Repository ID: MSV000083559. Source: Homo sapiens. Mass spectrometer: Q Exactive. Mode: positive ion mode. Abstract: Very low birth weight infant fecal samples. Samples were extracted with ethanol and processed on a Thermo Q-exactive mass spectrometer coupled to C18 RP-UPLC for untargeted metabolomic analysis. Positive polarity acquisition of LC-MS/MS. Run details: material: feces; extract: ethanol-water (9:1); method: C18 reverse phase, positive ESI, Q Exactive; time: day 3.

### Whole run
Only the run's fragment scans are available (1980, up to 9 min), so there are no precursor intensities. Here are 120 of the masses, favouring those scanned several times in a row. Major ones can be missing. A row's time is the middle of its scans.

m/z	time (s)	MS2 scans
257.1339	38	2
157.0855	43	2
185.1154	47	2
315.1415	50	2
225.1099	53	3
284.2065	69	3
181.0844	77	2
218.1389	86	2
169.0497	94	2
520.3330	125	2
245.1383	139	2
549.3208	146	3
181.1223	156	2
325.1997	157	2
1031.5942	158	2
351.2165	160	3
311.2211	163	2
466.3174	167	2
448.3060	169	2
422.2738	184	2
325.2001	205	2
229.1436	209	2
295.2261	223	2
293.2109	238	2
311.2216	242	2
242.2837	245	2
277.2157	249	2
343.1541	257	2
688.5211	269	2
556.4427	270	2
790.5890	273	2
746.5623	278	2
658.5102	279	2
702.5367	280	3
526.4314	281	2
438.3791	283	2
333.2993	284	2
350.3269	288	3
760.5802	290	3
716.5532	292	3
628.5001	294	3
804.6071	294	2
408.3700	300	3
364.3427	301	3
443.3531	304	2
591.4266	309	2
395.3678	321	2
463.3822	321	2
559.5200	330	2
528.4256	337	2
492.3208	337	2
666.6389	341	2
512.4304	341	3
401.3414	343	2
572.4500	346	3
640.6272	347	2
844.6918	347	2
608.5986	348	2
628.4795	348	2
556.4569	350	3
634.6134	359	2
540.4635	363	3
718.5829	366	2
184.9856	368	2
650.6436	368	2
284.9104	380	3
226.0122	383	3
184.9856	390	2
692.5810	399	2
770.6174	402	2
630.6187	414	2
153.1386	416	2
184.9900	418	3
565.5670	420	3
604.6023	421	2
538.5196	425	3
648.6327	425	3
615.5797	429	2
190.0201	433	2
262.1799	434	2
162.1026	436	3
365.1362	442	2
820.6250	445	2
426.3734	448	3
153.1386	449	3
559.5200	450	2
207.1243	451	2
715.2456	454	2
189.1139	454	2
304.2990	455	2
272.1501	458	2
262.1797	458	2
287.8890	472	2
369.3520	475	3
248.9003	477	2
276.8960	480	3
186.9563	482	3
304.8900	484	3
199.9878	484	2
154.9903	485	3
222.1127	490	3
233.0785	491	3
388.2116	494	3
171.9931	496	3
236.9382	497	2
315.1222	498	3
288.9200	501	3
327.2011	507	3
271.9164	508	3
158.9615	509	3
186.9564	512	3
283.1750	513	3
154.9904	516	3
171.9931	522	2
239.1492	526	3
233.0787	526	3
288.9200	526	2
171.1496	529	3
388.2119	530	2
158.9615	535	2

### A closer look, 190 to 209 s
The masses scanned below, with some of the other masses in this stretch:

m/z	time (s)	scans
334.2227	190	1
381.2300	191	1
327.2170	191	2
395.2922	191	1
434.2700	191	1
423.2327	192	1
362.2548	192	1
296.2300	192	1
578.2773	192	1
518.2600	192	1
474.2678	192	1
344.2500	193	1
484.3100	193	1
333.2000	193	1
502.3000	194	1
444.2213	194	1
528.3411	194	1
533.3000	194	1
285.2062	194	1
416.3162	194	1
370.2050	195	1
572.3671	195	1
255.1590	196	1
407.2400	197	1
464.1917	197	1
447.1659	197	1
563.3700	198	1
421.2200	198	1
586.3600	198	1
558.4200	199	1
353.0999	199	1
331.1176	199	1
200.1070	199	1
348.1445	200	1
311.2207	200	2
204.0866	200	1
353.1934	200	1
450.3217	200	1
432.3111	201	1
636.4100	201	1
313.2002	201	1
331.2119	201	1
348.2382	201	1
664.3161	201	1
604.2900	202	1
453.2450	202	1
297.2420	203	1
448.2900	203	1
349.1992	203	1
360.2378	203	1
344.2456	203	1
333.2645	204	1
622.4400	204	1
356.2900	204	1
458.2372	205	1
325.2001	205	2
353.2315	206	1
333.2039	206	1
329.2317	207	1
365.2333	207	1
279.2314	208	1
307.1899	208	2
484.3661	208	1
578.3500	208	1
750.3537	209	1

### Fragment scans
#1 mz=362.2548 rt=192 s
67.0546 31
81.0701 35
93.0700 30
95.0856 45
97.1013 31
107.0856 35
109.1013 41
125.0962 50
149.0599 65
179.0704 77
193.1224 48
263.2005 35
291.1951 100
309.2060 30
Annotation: Likely formula C18H32O6 ([M+NH4]+, ion C18H36NO6+). Confidence 0.97.
Peak formulas, by exact mass:
  309.2060: C18H29O4+ (loss of 2 H2O + NH3)
  291.1951: C18H27O3+
  263.2005: C17H27O2+
  193.1224: C12H17O2+
  179.0704: C10H11O3+
  149.0599: C9H9O2+
  125.0962: C8H13O+
  109.1013: C8H13+
  107.0856: C8H11+
  97.1013: C7H13+
  95.0856: C7H11+
  93.0700: C7H9+
  81.0701: C6H9+
  67.0546: C5H7+

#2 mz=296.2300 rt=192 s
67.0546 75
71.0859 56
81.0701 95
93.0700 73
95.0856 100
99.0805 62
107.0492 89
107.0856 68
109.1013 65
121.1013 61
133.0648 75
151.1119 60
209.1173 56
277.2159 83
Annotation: Tentatively the lipid FA 18:3;O (C18H30O3, [M+H]+). What was isolated is the M+1 isotope of that ion. Confidence 0.62.

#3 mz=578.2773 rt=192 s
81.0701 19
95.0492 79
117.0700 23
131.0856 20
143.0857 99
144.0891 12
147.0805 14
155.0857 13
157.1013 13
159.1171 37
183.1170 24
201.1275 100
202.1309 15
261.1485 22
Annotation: Likely formula C26H40O13 ([M+NH4]+, ion C26H44NO13+). Confidence 0.88.
Peak formulas, by exact mass:
  261.1485: C16H21O3+
  201.1275: C14H17O+
  183.1170: C14H15+
  159.1171: C12H15+
  157.1013: C12H13+
  155.0857: C12H11+
  147.0805: C10H11O+
  143.0857: C11H11+
  131.0856: C10H11+
  117.0700: C9H9+
  95.0492: C6H7O+
  81.0701: C6H9+

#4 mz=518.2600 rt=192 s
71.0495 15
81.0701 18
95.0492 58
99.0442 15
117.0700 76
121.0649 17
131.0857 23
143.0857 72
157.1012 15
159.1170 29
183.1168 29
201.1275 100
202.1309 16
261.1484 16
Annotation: Likely formula C24H36O11 ([M+NH4]+, ion C24H40NO11+). Confidence 0.96.
Peak formulas, by exact mass:
  261.1484: C16H21O3+
  201.1275: C14H17O+
  183.1168: C14H15+
  159.1170: C12H15+
  157.1012: C12H13+
  143.0857: C11H11+
  131.0857: C10H11+
  121.0649: C8H9O+
  117.0700: C9H9+
  99.0442: C5H7O2+
  95.0492: C6H7O+
  81.0701: C6H9+
  71.0495: C4H7O+

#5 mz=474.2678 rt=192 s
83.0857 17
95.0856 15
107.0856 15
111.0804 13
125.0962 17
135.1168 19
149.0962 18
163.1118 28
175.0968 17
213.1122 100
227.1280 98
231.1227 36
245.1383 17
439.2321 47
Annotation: Neutral losses: H2O + NH3 to 439.2321. By mass alone: 135.1168 C10H15+, 107.0856 C8H11+, 95.0856 C7H11+, 83.0857 C6H11+. Formula candidates: C23H40NO9+, score 0.15.

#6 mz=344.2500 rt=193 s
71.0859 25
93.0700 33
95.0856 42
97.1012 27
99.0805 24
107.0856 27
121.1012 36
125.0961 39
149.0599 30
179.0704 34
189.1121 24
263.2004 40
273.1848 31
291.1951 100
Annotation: By mass alone: 121.1012 C9H13+, 107.0856 C8H11+, 97.1012 C7H13+, 95.0856 C7H11+, 93.0700 C7H9+, 71.0859 C5H11+.

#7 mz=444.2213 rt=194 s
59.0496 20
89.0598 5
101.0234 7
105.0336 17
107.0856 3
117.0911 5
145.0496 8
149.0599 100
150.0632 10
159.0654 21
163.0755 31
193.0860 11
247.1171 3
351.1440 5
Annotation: Likely formula C21H30O9 ([M+NH4]+, ion C21H34NO9+). Confidence 0.96.
Peak formulas, by exact mass:
  351.1440: C18H23O7+
  193.0860: C11H13O3+
  163.0755: C10H11O2+
  159.0654: C7H11O4+
  149.0599: C9H9O2+
  145.0496: C6H9O4+
  117.0911: C6H13O2+
  105.0336: C7H5O+
  101.0234: C4H5O3+
  89.0598: C4H9O2+
  59.0496: C3H7O+

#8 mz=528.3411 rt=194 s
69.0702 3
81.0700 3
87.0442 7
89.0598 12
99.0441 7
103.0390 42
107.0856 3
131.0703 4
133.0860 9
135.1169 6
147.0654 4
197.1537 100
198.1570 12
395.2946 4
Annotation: Likely formula C24H46O11 ([M+NH4]+, ion C24H50NO11+). Confidence 0.93.
Peak formulas, by exact mass:
  197.1537: C12H21O2+
  147.0654: C6H11O4+
  135.1169: C10H15+
  133.0860: C6H13O3+
  103.0390: C4H7O3+
  99.0441: C5H7O2+
  89.0598: C4H9O2+
  87.0442: C4H7O2+

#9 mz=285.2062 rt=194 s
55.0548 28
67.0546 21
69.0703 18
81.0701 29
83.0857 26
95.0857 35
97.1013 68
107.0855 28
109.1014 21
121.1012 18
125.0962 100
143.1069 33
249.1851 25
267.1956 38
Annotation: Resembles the [M+H]+ spectrum of FA 14:1 (m/z 227.2006); the precursor differs by +C2H2O2. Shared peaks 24, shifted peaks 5. Formula C16H28O4, [M+H]+. Treat the relationship as a lead only.
Peak formulas, by exact mass:
  267.1956: C16H27O3+ (loss of H2O)
  249.1851: C16H25O2+ (loss of 2 H2O)
  143.1069: C8H15O2+
  125.0962: C8H13O+
  121.1012: C9H13+
  109.1014: C8H13+
  107.0855: C8H11+
  97.1013: C7H13+
  95.0857: C7H11+
  83.0857: C6H11+
  81.0701: C6H9+
  69.0703: C5H9+
  67.0546: C5H7+
  55.0548: C4H7+

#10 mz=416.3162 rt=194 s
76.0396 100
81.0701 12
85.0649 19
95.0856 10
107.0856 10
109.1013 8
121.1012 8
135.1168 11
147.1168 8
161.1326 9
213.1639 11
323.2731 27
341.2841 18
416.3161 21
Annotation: Ion formula C26H42NO3+; adduct and structure open. Confidence 1.00. Likely class: Steroids and steroid derivatives.
Peak formulas, by exact mass:
  416.3161: C26H42NO3+ (precursor)
  341.2841: C24H37O+ (loss of C2H5NO2)
  323.2731: C24H35+ (loss of C2H7NO3)
  213.1639: C16H21+
  161.1326: C12H17+
  147.1168: C11H15+
  135.1168: C10H15+
  121.1012: C9H13+
  109.1013: C8H13+
  107.0856: C8H11+
  95.0856: C7H11+
  85.0649: C5H9O+
  81.0701: C6H9+
  76.0396: C2H6NO2+

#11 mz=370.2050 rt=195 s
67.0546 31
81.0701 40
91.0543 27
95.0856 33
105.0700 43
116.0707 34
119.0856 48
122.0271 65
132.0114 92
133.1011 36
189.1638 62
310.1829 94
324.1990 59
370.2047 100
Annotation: Likely formula C19H31NO4S ([M+H]+, ion C19H32NO4S+). Confidence 0.93.
Peak formulas, by exact mass:
  370.2047: C19H32NO4S+ (precursor)
  324.1990: C18H30NO2S+ (loss of CH2O2)
  310.1829: C17H28NO2S+ (loss of C2H4O2)
  189.1638: C14H21+
  133.1011: C10H13+
  132.0114: C4H6NO2S+
  122.0271: C3H8NO2S+
  119.0856: C9H11+
  116.0707: C5H10NO2+
  105.0700: C8H9+
  95.0856: C7H11+
  91.0543: C7H7+
  81.0701: C6H9+
  67.0546: C5H7+

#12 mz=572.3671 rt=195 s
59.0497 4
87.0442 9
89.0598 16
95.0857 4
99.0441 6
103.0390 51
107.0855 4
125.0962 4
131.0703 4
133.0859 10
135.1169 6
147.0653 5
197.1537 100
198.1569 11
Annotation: Likely formula C26H50O12 ([M+NH4]+, ion C26H54NO12+). Confidence 0.99.
Peak formulas, by exact mass:
  197.1537: C12H21O2+
  147.0653: C6H11O4+
  135.1169: C10H15+
  133.0859: C6H13O3+
  131.0703: C6H11O3+
  103.0390: C4H7O3+
  99.0441: C5H7O2+
  89.0598: C4H9O2+
  87.0442: C4H7O2+
  59.0497: C3H7O+

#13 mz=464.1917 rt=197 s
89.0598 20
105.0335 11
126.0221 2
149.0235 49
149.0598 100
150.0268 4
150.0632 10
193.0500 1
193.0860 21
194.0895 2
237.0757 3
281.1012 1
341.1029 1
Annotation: Likely formula C23H26O9 ([M+NH4]+, ion C23H30NO9+). Confidence 0.99. Likely class: Benzene and substituted derivatives.
Peak formulas, by exact mass:
  193.0860: C11H13O3+
  149.0598: C9H9O2+
  149.0235: C8H5O3+
  105.0335: C7H5O+
  89.0598: C4H9O2+
Chance of each structure for C23H26O9 [M+NH4]+:
  O=C(OCCOCCOC(=O)c1ccccc1C(=O)OCCOCCO)c1ccccc1 (in silico): 23%
  none of these: 77%

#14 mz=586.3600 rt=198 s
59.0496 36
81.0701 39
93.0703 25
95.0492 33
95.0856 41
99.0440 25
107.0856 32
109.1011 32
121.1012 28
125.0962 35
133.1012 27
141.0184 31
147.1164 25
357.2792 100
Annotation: Likely formula C30H48O10 ([M+NH4]+, ion C30H52NO10+). Confidence 0.81. Likely class: Steroids and steroid derivatives. This scan alone may not settle the call.
Peak formulas, by exact mass:
  357.2792: C24H37O2+
  147.1164: C11H15+
  141.0184: C6H5O4+
  133.1012: C10H13+
  125.0962: C8H13O+
  121.1012: C9H13+
  109.1011: C8H13+
  107.0856: C8H11+
  99.0440: C5H7O2+
  95.0856: C7H11+
  95.0492: C6H7O+
  93.0703: C7H9+
  81.0701: C6H9+
  59.0496: C3H7O+
Chance of each structure for C30H48O10 [M+NH4]+:
  CC(CCC(=O)O)C1CCC2C3C(O)CC4CC(OC5OC(C(=O)O)C(O)C(O)C5O)CCC4(C)C3CCC12C: 11%
  chenodeoxycholoyl-24-O-(beta-glucuronate), CC(CCC(=O)OC1OC(C(=O)O)C(O)C(O)C1O)C1CCC2C3C(O)CC4CC(O)CCC4(C)C3CCC12C: 9%
  hyodeoxycholate 6-O-(beta-glucuronate), CC(CCC(=O)O)C1CCC2C3CC(OC4OC(C(=O)O)C(O)C(O)C4O)C4CC(O)CCC4(C)C3CCC12C: 5%
  deoxycholic acid 3-glucuronide, CC(CCC(=O)O)C1CCC2C3CCC4CC(OC5OC(C(=O)O)C(O)C(O)C5O)CCC4(C)C3CC(O)C12C: 4%
  none of these: 71%

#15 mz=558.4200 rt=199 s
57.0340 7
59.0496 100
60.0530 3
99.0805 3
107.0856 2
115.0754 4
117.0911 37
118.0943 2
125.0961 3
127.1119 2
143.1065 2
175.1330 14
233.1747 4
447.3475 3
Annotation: Best structure, with high confidence: PPG (9), CC(O)COC(C)COC(C)COC(C)COC(C)COC(C)COC(C)COC(C)COC(C)CO (C27H56O10, [M+NH4]+). Confidence 0.91.
Peak formulas, by exact mass:
  233.1747: C12H25O4+
  175.1330: C9H19O3+
  117.0911: C6H13O2+
  59.0496: C3H7O+
  57.0340: C3H5O+
Chance of each structure for C27H56O10 [M+NH4]+:
  PPG (9), CC(O)COC(C)COC(C)COC(C)COC(C)COC(C)COC(C)COC(C)COC(C)CO: 91%
  none of these: 9%

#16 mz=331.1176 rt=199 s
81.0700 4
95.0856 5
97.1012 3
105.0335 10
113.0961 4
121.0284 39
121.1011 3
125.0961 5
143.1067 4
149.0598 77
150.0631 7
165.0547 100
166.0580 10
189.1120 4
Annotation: Likely formula C18H18O6 ([M+H]+, ion C18H19O6+). Confidence 0.98.
Peak formulas, by exact mass:
  165.0547: C9H9O3+
  149.0598: C9H9O2+
  125.0961: C8H13O+
  121.0284: C7H5O2+
  113.0961: C7H13O+
  105.0335: C7H5O+
  95.0856: C7H11+
Chance of each structure for C18H18O6 [M+H]+:
  O=C(OCCOCCOC(=O)c1ccc(O)cc1)c1ccccc1 (in silico): 15%
  O=C(OCCOCCOC(=O)c1ccccc1O)c1ccccc1 (in silico): 3%
  none of these: 82%

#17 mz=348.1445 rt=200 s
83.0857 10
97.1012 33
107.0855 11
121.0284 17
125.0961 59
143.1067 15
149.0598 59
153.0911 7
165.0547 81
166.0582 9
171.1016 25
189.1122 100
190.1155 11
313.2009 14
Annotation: Appears at about the same time as scan 16, and together they fit one molecule, C18H18O6, as [M+H]+ there and [M+NH4]+ here. So this ion is probably C18H22NO6+.
Peak formulas, by exact mass:
  189.1122: C9H17O4+
  171.1016: C9H15O3+
  165.0547: C9H9O3+
  153.0911: C9H13O2+
  149.0598: C9H9O2+
  143.1067: C8H15O2+
  125.0961: C8H13O+
  121.0284: C7H5O2+
  107.0855: C8H11+
  97.1012: C7H13+
  83.0857: C6H11+
Chance of each structure for C18H18O6 [M+NH4]+:
  O=C(OCCOCCOC(=O)c1ccc(O)cc1)c1ccccc1 (in silico): 6%
  O=C(OCCOCCOC(=O)c1ccccc1O)c1ccccc1 (in silico): 4%
  none of these: 90%

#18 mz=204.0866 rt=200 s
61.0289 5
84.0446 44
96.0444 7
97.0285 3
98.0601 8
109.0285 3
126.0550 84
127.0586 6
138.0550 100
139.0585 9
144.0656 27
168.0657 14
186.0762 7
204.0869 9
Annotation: Ion formula C8H14NO5+; adduct and structure open. Confidence 1.00.
Peak formulas, by exact mass:
  204.0869: C8H14NO5+ (precursor)
  186.0762: C8H12NO4+ (loss of H2O)
  168.0657: C8H10NO3+ (loss of 2 H2O)
  144.0656: C6H10NO3+ (loss of C2H4O2)
  138.0550: C7H8NO2+
  126.0550: C6H8NO2+ (loss of C2H6O3)
  98.0601: C5H8NO+
  96.0444: C5H6NO+
  84.0446: C4H6NO+
  61.0289: C2H5O2+

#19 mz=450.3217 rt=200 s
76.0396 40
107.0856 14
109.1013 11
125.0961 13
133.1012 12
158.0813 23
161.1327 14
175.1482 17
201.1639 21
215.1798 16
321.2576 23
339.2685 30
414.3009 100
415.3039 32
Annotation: Neutral formula C26H43NO5 ([M+H]+); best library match Glycoursodeoxycholic acid, SMILES C1CC(C(C)CCC(=O)NCC(=O)O)C2(C)CCC3C(C(O)CC4CC(O)CCC43C)C12.
Peak formulas, by exact mass:
  414.3009: C26H40NO3+ (loss of 2 H2O)
  339.2685: C24H35O+
  321.2576: C24H33+
  215.1798: C16H23+
  201.1639: C15H21+
  175.1482: C13H19+
  161.1327: C12H17+
  158.0813: C7H12NO3+ (*C(C)CCC(=O)NCC(=O)O)
  133.1012: C10H13+
  109.1013: C8H13+
  107.0856: C8H11+
  76.0396: C2H6NO2+

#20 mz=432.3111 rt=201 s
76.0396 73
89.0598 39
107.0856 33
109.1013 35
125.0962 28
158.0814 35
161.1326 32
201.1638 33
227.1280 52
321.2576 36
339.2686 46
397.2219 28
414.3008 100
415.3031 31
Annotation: Appears at about the same time as scan 19, and the two masses fit one molecule, C26H43NO5, as [M+H]+ there and [M+H-H2O]+ here. Glycoursodeoxycholic acid, CC(CCC(=O)NCC(=O)O)C1CCC2C3C(O)CC4CC(O)CCC4(C)C3CCC12C or a close isomer (C26H43NO5, [M+H-H2O]+). Confidence 0.91.
Peak formulas, by exact mass:
  414.3008: C26H40NO3+ (loss of H2O)
  339.2686: C24H35O+ (loss of C2H7NO3)
  321.2576: C24H33+
  227.1280: C12H19O4+
  201.1638: C15H21+
  161.1326: C12H17+
  158.0814: C7H12NO3+
  125.0962: C8H13O+
  109.1013: C8H13+
  107.0856: C8H11+
  76.0396: C2H6NO2+
Chance of each structure:
  Glycoursodeoxycholic acid, CC(CCC(=O)NCC(=O)O)C1CCC2C3C(O)CC4CC(O)CCC4(C)C3CCC12C as [M+H-H2O]+: 20%
  CC(CCC(=O)NCC(=O)O)C1CCC2C3CC=C4CC(O)CCC4(C)C3CCC12C as [M+H]+: 9%
  Glycohyodeoxycholic acid, CC(CCC(=O)NCC(=O)O)C1CCC2C3CC(O)C4CC(O)CCC4(C)C3CCC12C as [M+H-H2O]+: 6%
  glycodeoxycholic acid, CC(CCC(=O)NCC(=O)O)C1CCC2C3CCC4CC(O)CCC4(C)C3CC(O)C12C as [M+H-H2O]+: 4%
  none of these: 61%

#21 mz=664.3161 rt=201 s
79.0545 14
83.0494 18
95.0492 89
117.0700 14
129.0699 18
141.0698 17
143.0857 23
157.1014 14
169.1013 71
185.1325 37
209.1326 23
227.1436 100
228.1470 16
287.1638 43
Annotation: Likely formula C30H46O15 ([M+NH4]+, ion C30H50NO15+). Confidence 0.92.
Peak formulas, by exact mass:
  287.1638: C18H23O3+
  227.1436: C16H19O+
  209.1326: C16H17+
  185.1325: C14H17+
  169.1013: C13H13+
  157.1014: C12H13+
  143.0857: C11H11+
  141.0698: C11H9+
  129.0699: C10H9+
  117.0700: C9H9+
  95.0492: C6H7O+
  83.0494: C5H7O+
  79.0545: C6H7+

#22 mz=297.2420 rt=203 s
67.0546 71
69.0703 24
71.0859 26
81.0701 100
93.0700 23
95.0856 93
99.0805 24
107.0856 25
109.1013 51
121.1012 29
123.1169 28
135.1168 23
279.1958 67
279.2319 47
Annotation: Ion formula C18H33O3+; adduct and structure open. Confidence 1.00.
Peak formulas, by exact mass:
  279.2319: C18H31O2+ (loss of H2O)
  135.1168: C10H15+
  123.1169: C9H15+
  121.1012: C9H13+
  109.1013: C8H13+
  107.0856: C8H11+
  99.0805: C6H11O+
  95.0856: C7H11+
  93.0700: C7H9+
  81.0701: C6H9+
  71.0859: C5H11+
  69.0703: C5H9+
  67.0546: C5H7+

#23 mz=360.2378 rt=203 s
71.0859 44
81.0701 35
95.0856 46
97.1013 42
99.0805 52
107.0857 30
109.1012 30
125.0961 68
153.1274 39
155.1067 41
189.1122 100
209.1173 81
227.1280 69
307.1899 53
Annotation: Likely formula C18H30O6 ([M+NH4]+, ion C18H34NO6+). Confidence 0.97.
Peak formulas, by exact mass:
  307.1899: C18H27O4+ (loss of 2 H2O + NH3)
  227.1280: C12H19O4+
  189.1122: C9H17O4+
  155.1067: C9H15O2+
  153.1274: C10H17O+
  125.0961: C8H13O+
  109.1012: C8H13+
  107.0857: C8H11+
  99.0805: C6H11O+
  97.1013: C7H13+
  95.0856: C7H11+
  81.0701: C6H9+
  71.0859: C5H11+

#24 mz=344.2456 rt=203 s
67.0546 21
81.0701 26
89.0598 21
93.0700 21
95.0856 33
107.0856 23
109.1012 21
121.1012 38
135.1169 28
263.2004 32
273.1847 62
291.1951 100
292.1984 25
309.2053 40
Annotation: Likely formula C18H30O5 ([M+NH4]+, ion C18H34NO5+). Confidence 0.95.
Peak formulas, by exact mass:
  309.2053: C18H29O4+ (loss of H2O + NH3)
  291.1951: C18H27O3+ (loss of 2 H2O + NH3)
  273.1847: C18H25O2+
  263.2004: C17H27O2+
  135.1169: C10H15+
  121.1012: C9H13+
  109.1012: C8H13+
  107.0856: C8H11+
  95.0856: C7H11+
  93.0700: C7H9+
  81.0701: C6H9+
  67.0546: C5H7+

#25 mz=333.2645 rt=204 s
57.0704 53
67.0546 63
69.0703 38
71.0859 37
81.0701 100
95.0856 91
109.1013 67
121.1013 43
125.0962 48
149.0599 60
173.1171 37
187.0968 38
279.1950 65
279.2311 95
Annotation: Ion formula C18H37O5+; adduct and structure open. Confidence 1.00.
Peak formulas, by exact mass:
  279.2311: C18H31O2+ (loss of 3 H2O)
  173.1171: C9H17O3+
  125.0962: C8H13O+
  121.1013: C9H13+
  109.1013: C8H13+
  95.0856: C7H11+
  81.0701: C6H9+
  71.0859: C5H11+
  69.0703: C5H9+
  67.0546: C5H7+
  57.0704: C4H9+

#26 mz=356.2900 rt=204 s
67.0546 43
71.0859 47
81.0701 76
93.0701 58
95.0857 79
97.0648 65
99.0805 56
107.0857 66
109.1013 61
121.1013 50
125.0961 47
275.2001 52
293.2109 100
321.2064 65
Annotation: By mass alone: 121.1013 C9H13+, 109.1013 C8H13+, 107.0857 C8H11+, 95.0857 C7H11+, 93.0701 C7H9+, 81.0701 C6H9+, 71.0859 C5H11+, 67.0546 C5H7+. Formula candidates: C19H38N3O3+, score 0.23.

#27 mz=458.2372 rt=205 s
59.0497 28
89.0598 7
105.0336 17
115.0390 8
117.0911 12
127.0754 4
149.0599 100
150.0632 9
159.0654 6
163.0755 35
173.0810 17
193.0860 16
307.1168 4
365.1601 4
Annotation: Likely formula C22H32O9 ([M+NH4]+, ion C22H36NO9+). Confidence 0.96. Likely class: Benzene and substituted derivatives.
Peak formulas, by exact mass:
  193.0860: C11H13O3+
  173.0810: C8H13O4+
  163.0755: C10H11O2+
  159.0654: C7H11O4+
  149.0599: C9H9O2+
  117.0911: C6H13O2+
  115.0390: C5H7O3+
  105.0336: C7H5O+
  89.0598: C4H9O2+
  59.0497: C3H7O+

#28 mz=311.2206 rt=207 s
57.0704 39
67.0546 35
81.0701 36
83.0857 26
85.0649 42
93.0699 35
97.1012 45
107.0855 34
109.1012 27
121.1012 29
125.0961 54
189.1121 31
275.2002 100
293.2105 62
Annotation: Ion formula C18H31O4+; adduct and structure open. Confidence 1.00.
Peak formulas, by exact mass:
  293.2105: C18H29O3+ (loss of H2O)
  275.2002: C18H27O2+ (loss of 2 H2O)
  189.1121: C9H17O4+
  125.0961: C8H13O+
  121.1012: C9H13+
  109.1012: C8H13+
  107.0855: C8H11+
  97.1012: C7H13+
  93.0699: C7H9+
  85.0649: C5H9O+
  83.0857: C6H11+
  81.0701: C6H9+
  67.0546: C5H7+
  57.0704: C4H9+

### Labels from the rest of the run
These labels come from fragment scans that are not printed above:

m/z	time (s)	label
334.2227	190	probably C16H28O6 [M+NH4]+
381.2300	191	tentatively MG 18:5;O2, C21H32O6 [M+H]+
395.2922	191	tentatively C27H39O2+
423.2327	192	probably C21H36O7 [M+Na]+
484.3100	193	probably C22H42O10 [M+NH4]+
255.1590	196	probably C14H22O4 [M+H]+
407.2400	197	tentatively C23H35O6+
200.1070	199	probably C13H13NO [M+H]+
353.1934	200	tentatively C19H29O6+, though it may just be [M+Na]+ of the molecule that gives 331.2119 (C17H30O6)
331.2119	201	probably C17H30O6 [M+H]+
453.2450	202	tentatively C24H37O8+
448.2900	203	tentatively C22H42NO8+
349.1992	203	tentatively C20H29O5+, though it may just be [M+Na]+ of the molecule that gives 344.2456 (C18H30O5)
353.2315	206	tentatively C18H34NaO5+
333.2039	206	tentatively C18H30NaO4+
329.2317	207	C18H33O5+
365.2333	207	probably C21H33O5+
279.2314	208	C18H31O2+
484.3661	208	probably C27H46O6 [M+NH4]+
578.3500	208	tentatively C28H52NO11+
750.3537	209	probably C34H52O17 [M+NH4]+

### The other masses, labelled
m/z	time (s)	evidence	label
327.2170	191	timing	probably [M+H-H2O]+ of the molecule that gives 362.2548 (C18H32O6)
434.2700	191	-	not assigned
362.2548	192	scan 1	probably C18H32O6 [M+NH4]+
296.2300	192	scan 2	perhaps an isotope peak of C18H31O3+
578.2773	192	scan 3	probably C26H40O13 [M+NH4]+
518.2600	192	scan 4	probably C24H36O11 [M+NH4]+
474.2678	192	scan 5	not assigned
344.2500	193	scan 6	not assigned
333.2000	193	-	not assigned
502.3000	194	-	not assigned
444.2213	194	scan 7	probably C21H30O9 [M+NH4]+
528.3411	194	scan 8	probably C24H46O11 [M+NH4]+
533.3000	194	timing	probably [M+Na]+ of the molecule that gives 528.3411 (C24H46O11)
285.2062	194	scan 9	probably C16H28O4 [M+H]+
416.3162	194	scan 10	C26H42NO3+
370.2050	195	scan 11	probably C19H31NO4S [M+H]+
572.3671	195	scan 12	probably C26H50O12 [M+NH4]+
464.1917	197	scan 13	probably C23H26O9 [M+NH4]+
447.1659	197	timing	probably [M+H]+ of the molecule that gives 464.1917 (C23H26O9)
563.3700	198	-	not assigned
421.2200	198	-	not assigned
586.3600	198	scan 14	probably C30H48O10 [M+NH4]+
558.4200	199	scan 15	PPG (9), C27H56O10 [M+NH4]+, usually a lab contaminant
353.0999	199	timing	probably [M+Na]+ of the molecule that gives 331.1176 (C18H18O6)
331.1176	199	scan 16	probably C18H18O6 [M+H]+
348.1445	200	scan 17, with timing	probably [M+NH4]+ of the molecule that gives 331.1176 (C18H18O6)
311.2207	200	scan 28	C18H31O4+
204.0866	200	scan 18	C8H14NO5+
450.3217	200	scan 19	putatively Glycoursodeoxycholic acid, C26H43NO5 [M+H]+
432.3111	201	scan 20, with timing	probably [M+H-H2O]+ of the molecule that gives 450.3217 (putatively Glycoursodeoxycholic acid)
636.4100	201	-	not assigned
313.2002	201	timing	probably [M+H-H2O]+ of the molecule that gives 331.2119 (C17H30O6)
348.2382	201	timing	probably [M+NH4]+ of the molecule that gives 331.2119 (C17H30O6)
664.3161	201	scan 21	probably C30H46O15 [M+NH4]+
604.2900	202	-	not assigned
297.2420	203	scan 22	C18H33O3+
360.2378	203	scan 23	probably C18H30O6 [M+NH4]+
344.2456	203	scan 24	probably C18H30O5 [M+NH4]+
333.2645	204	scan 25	C18H37O5+
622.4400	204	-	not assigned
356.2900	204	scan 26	not assigned
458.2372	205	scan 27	probably C22H32O9 [M+NH4]+
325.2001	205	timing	probably [M+H-H2O]+ of the molecule that gives 360.2378 (C18H30O6)
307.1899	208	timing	probably [M+H-2H2O]+ of the molecule that gives 360.2378 (C18H30O6)

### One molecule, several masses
- At 192 s, 2 masses probably come from one molecule, C18H32O6: 362.2548 [M+NH4]+ and 327.2170 [M+H-H2O]+.
- At 194 s, 2 masses probably come from one molecule, C24H46O11: 528.3411 [M+NH4]+ and 533.3000 [M+Na]+.
- At 197 s, 2 masses probably come from one molecule, C23H26O9: 464.1917 [M+NH4]+ and 447.1659 [M+H]+.
- At 199 s, 3 masses probably come from one molecule, C18H18O6: 331.1176 [M+H]+, 353.0999 [M+Na]+ and 348.1445 [M+NH4]+.
- At 200 s, 2 masses probably come from one molecule, putatively Glycoursodeoxycholic acid (C26H43NO5): 450.3217 [M+H]+ and 432.3111 [M+H-H2O]+.
- At 201 s, 3 masses probably come from one molecule, C17H30O6: 331.2119 [M+H]+, 348.2382 [M+NH4]+ and 313.2002 [M+H-H2O]+.
- At 203 s, 3 masses probably come from one molecule, C18H30O6: 360.2378 [M+NH4]+, 325.2001 [M+H-H2O]+ and 307.1899 [M+H-2H2O]+.